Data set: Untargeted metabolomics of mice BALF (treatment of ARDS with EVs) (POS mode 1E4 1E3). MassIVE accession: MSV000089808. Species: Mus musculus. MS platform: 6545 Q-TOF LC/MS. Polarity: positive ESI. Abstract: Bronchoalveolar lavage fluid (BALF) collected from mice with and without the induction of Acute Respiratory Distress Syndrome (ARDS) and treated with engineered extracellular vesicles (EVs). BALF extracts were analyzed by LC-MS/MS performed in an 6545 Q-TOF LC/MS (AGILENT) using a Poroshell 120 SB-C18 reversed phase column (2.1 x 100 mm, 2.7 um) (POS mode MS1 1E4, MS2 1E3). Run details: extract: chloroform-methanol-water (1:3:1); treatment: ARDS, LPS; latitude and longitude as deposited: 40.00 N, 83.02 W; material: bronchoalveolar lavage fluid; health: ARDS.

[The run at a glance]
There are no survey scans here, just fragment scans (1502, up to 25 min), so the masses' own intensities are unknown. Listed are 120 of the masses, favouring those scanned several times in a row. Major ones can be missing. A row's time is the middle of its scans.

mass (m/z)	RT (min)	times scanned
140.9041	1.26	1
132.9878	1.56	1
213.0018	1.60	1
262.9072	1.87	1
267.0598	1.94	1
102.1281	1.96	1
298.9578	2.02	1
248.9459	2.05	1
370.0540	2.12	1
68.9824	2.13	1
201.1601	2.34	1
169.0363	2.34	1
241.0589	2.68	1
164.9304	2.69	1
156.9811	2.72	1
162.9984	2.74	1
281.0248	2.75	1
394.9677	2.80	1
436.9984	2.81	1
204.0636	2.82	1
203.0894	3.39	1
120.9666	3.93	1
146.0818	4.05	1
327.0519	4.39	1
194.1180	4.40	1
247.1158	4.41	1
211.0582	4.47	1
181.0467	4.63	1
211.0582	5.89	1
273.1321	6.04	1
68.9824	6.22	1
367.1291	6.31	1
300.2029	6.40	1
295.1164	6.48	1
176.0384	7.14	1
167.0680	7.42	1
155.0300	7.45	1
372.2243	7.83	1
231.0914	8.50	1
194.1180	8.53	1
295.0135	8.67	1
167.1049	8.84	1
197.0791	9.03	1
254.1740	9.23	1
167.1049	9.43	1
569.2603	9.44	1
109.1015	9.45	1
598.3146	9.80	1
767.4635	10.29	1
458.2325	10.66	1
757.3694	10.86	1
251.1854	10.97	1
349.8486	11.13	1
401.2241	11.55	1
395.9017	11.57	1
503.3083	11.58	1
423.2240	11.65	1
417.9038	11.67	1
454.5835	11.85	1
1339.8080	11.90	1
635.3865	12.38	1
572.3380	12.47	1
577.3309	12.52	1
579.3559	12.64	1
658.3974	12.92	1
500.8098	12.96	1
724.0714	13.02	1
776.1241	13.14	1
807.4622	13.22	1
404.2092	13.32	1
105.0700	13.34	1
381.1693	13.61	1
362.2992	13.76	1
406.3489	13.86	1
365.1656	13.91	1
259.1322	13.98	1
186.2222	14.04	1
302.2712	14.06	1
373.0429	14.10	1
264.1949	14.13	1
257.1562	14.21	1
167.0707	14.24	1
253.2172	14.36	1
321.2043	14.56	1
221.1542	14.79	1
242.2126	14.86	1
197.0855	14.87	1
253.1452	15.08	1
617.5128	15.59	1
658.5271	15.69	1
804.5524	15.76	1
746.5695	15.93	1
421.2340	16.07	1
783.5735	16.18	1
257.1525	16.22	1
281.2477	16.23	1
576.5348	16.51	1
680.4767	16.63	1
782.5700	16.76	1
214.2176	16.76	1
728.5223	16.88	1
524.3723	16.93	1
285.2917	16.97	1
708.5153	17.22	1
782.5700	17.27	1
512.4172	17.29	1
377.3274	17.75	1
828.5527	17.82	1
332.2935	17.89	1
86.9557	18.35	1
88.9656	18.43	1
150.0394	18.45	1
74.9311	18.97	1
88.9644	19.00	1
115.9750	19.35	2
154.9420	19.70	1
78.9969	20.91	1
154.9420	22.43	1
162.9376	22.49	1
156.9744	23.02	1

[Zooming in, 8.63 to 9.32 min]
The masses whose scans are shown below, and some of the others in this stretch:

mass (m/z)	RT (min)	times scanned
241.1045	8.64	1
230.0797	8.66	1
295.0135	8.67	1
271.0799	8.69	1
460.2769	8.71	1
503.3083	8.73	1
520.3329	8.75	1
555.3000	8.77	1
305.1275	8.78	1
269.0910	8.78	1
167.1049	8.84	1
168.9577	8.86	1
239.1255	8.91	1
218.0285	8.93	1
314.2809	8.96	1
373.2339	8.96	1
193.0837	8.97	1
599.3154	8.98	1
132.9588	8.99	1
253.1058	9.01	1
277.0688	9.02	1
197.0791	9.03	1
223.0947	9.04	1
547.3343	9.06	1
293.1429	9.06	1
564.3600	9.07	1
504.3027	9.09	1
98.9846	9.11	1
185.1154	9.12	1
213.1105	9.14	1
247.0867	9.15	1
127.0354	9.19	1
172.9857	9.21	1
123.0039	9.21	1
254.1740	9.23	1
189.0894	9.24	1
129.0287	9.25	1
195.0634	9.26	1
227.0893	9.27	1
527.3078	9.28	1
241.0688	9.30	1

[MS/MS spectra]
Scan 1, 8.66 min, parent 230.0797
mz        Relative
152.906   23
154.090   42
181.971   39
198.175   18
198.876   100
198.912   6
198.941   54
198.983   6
Ion formula C11H13NNaO3+; adduct and structure open. This ion alone may not settle the call. Some main peaks are unassigned, so the spectrum may be mixed.

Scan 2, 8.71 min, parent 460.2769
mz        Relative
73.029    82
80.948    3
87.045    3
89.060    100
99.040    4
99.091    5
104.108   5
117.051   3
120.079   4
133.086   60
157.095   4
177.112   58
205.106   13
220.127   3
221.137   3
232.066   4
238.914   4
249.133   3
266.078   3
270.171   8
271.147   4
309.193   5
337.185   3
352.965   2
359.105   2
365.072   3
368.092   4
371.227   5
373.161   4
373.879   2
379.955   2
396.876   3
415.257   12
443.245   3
Ion C19H42NO11+, likely [M+NH4]+ of C19H38O11; structure open. Class: Carboxylic acids and derivatives.
Candidates for C19H38O11 [M+NH4]+, with the chance of each: O=COCCOCCOCCOCCOCCOCCOCCOCCOCCO (in silico) (0.21); none of these (0.79)
Peak formulas, by exact mass: 73.029 = C3H5O2+; 89.060 = C4H9O2+; 133.086 = C6H13O3+; 177.112 = C8H17O4+; 205.106 = C9H17O5+; 309.193 = C14H29O7+; 371.227 = C16H35O9+; 415.257 = C18H39O10+

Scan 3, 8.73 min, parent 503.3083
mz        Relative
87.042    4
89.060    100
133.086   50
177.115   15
[M+H]+, C22H46O12, C(COCCOCCOCCOCCOCCOCCOCCO)OCCOCCOCCO, undecaethylene glycol [level 2]. Belongs to Organic oxygen compounds / Organooxygen compounds.
Peak formulas, by exact mass: 89.060 = C4H9O2+ (piece *CCOCCO); 133.086 = C6H13O3+ (piece *CCOCCOCCO)

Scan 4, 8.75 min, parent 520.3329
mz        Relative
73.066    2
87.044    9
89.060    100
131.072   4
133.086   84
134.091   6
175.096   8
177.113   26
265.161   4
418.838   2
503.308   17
Appears at about the same time as scan 3, and together they fit one molecule, C22H46O12, as [M+H]+ there and [M+NH4]+ here. Putatively undecaethylene glycol (C22H46O12, [M+NH4]+): OCCOCCOCCOCCOCCOCCOCCOCCOCCOCCOCCO. Belongs to Organic oxygen compounds > Organooxygen compounds.
Peak formulas, by exact mass: 73.066 = C4H9O+; 87.044 = C4H7O2+; 89.060 = C4H9O2+ (piece *CCOCCO); 133.086 = C6H13O3+ (piece *CCOCCOCCO); 175.096 = C8H15O4+; 177.113 = C8H17O4+ (piece *CCOCCOCCOCCO); 503.308 = C22H47O12+

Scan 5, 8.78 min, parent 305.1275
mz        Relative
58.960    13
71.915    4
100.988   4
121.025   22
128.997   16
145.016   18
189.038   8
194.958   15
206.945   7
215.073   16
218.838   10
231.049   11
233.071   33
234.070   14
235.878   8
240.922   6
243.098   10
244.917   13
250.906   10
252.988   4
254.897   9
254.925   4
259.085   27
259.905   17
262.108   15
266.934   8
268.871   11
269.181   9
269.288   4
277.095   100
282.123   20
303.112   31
Mass differences fit C2H4 to 277.095, C2H6O to 259.085. No formula scored well. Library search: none.

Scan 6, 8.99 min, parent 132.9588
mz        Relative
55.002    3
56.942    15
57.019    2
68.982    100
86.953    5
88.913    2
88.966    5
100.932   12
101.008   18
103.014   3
Reads as inorganic or metal-containing ion.

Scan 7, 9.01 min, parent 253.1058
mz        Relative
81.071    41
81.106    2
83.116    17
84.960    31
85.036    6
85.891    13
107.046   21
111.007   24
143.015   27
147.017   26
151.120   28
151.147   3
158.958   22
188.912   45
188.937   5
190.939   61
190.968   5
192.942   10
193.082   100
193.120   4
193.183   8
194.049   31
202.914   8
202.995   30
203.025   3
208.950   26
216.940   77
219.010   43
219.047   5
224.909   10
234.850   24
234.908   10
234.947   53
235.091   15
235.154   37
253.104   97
Mass differences fit C6H10O4 to 107.046. No formula scored well. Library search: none.

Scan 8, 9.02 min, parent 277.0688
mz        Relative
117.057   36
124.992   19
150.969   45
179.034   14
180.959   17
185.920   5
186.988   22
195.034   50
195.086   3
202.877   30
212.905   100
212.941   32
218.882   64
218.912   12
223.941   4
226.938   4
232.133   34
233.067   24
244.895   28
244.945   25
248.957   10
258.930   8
Ion formula C12H14NaO6+; adduct and structure open. This ion alone may not settle the call. Some main peaks are unassigned, so the spectrum may be mixed.

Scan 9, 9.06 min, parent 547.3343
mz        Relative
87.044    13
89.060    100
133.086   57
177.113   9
Likely dodecaethylene glycol, OCCOCCOCCOCCOCCOCCOCCOCCOCCOCCOCCOCCO or a close isomer (C24H50O13, [M+H]+). Class: Organooxygen compounds.
Candidates for C24H50O13 [M+H]+, with the chance of each: dodecaethylene glycol, OCCOCCOCCOCCOCCOCCOCCOCCOCCOCCOCCOCCO (0.46); none of these (0.54)
Peak formulas, by exact mass: 87.044 = C4H7O2+; 89.060 = C4H9O2+; 133.086 = C6H13O3+; 177.113 = C8H17O4+

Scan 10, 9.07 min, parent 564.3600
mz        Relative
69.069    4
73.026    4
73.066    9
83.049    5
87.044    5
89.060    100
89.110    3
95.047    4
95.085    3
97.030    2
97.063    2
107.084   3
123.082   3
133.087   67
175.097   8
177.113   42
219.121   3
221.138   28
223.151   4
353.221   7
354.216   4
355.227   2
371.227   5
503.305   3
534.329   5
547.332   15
Elutes with scan 9, and together they fit one molecule, C24H50O13, as [M+H]+ there and [M+NH4]+ here. Level 3: C24H50O13 | [M+NH4]+ | dodecaethylene glycol or isomer | O(CCO)CCOCCOCCOCCOCCOCCOCCOCCOCCOCCOCCO. Class: Organic oxygen compounds > Organooxygen compounds.
Peak formulas, by exact mass: 73.066 = C4H9O+; 87.044 = C4H7O2+; 89.060 = C4H9O2+; 133.087 = C6H13O3+; 175.097 = C8H15O4+; 177.113 = C8H17O4+; 221.138 = C10H21O5+; 503.305 = C22H47O12+; 547.332 = C24H51O13+

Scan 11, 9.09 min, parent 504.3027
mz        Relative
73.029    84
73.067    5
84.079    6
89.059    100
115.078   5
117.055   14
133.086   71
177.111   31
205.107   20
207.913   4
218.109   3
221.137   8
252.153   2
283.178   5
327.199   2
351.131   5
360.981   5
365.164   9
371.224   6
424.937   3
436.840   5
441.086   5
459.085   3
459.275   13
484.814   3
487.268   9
Ion C21H46NO12+, likely [M+NH4]+ of C21H42O12; structure open. Class: Carboxylic acids and derivatives.
Peak formulas, by exact mass: 73.029 = C3H5O2+; 89.059 = C4H9O2+; 117.055 = C5H9O3+; 133.086 = C6H13O3+; 177.111 = C8H17O4+; 205.107 = C9H17O5+; 221.137 = C10H21O5+

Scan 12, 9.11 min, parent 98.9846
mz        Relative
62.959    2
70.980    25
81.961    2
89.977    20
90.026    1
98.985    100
Reads as inorganic or metal-containing ion. A better scan would help confirm this.

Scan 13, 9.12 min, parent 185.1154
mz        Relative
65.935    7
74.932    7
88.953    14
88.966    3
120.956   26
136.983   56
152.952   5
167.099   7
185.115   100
Ion formula C8H18NaO3+; adduct and structure open. This ion alone may not settle the call.

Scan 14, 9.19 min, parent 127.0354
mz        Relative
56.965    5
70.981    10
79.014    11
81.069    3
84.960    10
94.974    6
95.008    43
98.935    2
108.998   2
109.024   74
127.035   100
Likely magnesium adduct ion: MgC3H7N2O2+. A better scan would help confirm this.

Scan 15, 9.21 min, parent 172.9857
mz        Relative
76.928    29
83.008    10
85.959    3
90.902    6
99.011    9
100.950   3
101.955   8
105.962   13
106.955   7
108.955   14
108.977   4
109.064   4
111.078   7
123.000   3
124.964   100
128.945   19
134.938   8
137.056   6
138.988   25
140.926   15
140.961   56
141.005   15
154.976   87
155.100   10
Reads as inorganic or metal-containing ion. A better scan would help confirm this.

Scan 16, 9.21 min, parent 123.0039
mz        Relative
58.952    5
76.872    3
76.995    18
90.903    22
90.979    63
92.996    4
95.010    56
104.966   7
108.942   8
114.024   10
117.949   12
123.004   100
Reads as inorganic or metal-containing ion.

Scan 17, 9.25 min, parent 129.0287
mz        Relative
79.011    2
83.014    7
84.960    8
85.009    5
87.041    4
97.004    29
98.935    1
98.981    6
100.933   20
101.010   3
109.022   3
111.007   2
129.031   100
Reads as inorganic or metal-containing ion. A better scan would help confirm this.

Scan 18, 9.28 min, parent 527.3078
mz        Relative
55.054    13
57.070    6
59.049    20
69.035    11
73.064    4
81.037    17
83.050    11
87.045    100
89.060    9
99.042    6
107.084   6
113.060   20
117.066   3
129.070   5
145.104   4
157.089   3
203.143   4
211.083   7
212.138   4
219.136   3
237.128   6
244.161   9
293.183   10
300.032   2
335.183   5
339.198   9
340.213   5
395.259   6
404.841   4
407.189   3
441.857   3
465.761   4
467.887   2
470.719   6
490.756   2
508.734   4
No formula scored well. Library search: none.

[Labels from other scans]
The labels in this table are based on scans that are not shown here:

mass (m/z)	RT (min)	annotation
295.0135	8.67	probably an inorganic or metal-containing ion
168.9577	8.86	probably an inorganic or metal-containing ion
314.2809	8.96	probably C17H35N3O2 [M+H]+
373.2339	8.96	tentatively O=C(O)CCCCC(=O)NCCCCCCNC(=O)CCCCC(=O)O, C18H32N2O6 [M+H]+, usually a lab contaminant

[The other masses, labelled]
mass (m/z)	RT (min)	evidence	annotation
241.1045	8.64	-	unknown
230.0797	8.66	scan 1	probably C11H13NNaO3+ (the spectrum may be mixed)
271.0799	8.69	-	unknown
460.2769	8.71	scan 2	probably C19H38O11 [M+NH4]+, in a PEG-type series, so probably a contaminant
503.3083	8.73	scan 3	putatively undecaethylene glycol, C22H46O12 [M+H]+, usually a lab contaminant
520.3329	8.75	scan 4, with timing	probably [M+NH4]+ of the molecule that gives 503.3083 (putatively undecaethylene glycol), usually a lab contaminant
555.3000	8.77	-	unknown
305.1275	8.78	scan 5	unknown
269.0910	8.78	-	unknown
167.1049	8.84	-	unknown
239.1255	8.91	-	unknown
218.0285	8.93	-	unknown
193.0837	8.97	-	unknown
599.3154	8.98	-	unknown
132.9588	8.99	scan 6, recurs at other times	probably an inorganic or metal-containing ion (perhaps background, or a peak's tail)
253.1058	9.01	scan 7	unknown
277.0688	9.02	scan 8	probably C12H14NaO6+ (the spectrum may be mixed)
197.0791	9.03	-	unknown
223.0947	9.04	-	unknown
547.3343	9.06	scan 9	likely dodecaethylene glycol or an isomer, C24H50O13 [M+H]+, usually a lab contaminant
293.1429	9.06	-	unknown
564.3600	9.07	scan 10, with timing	probably [M+NH4]+ of the molecule that gives 547.3343 (likely dodecaethylene glycol or an isomer), usually a lab contaminant
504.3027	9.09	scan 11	probably C21H42O12 [M+NH4]+, in a PEG-type series, so probably a contaminant
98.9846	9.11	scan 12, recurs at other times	probably an inorganic or metal-containing ion (perhaps background, or a peak's tail)
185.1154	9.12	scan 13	probably C8H18NaO3+
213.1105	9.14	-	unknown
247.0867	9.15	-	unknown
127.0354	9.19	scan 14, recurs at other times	probably a magnesium adduct ion (perhaps background, or a peak's tail)
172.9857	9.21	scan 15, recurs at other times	probably an inorganic or metal-containing ion (perhaps background, or a peak's tail)
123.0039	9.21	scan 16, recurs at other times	probably an inorganic or metal-containing ion (perhaps background, or a peak's tail)
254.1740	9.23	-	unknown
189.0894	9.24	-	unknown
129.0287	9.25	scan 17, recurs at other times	probably an inorganic or metal-containing ion (perhaps background, or a peak's tail)
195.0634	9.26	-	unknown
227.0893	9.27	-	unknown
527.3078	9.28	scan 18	unknown
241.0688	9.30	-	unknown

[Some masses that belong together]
- At 8.73 min, 2 masses probably come from one molecule, putatively undecaethylene glycol (C22H46O12), usually a lab contaminant: 503.3083 [M+H]+ and 520.3329 [M+NH4]+.
- At 9.06 min, 2 masses probably come from one molecule, likely dodecaethylene glycol or an isomer (C24H50O13), usually a lab contaminant: 547.3343 [M+H]+ and 564.3600 [M+NH4]+.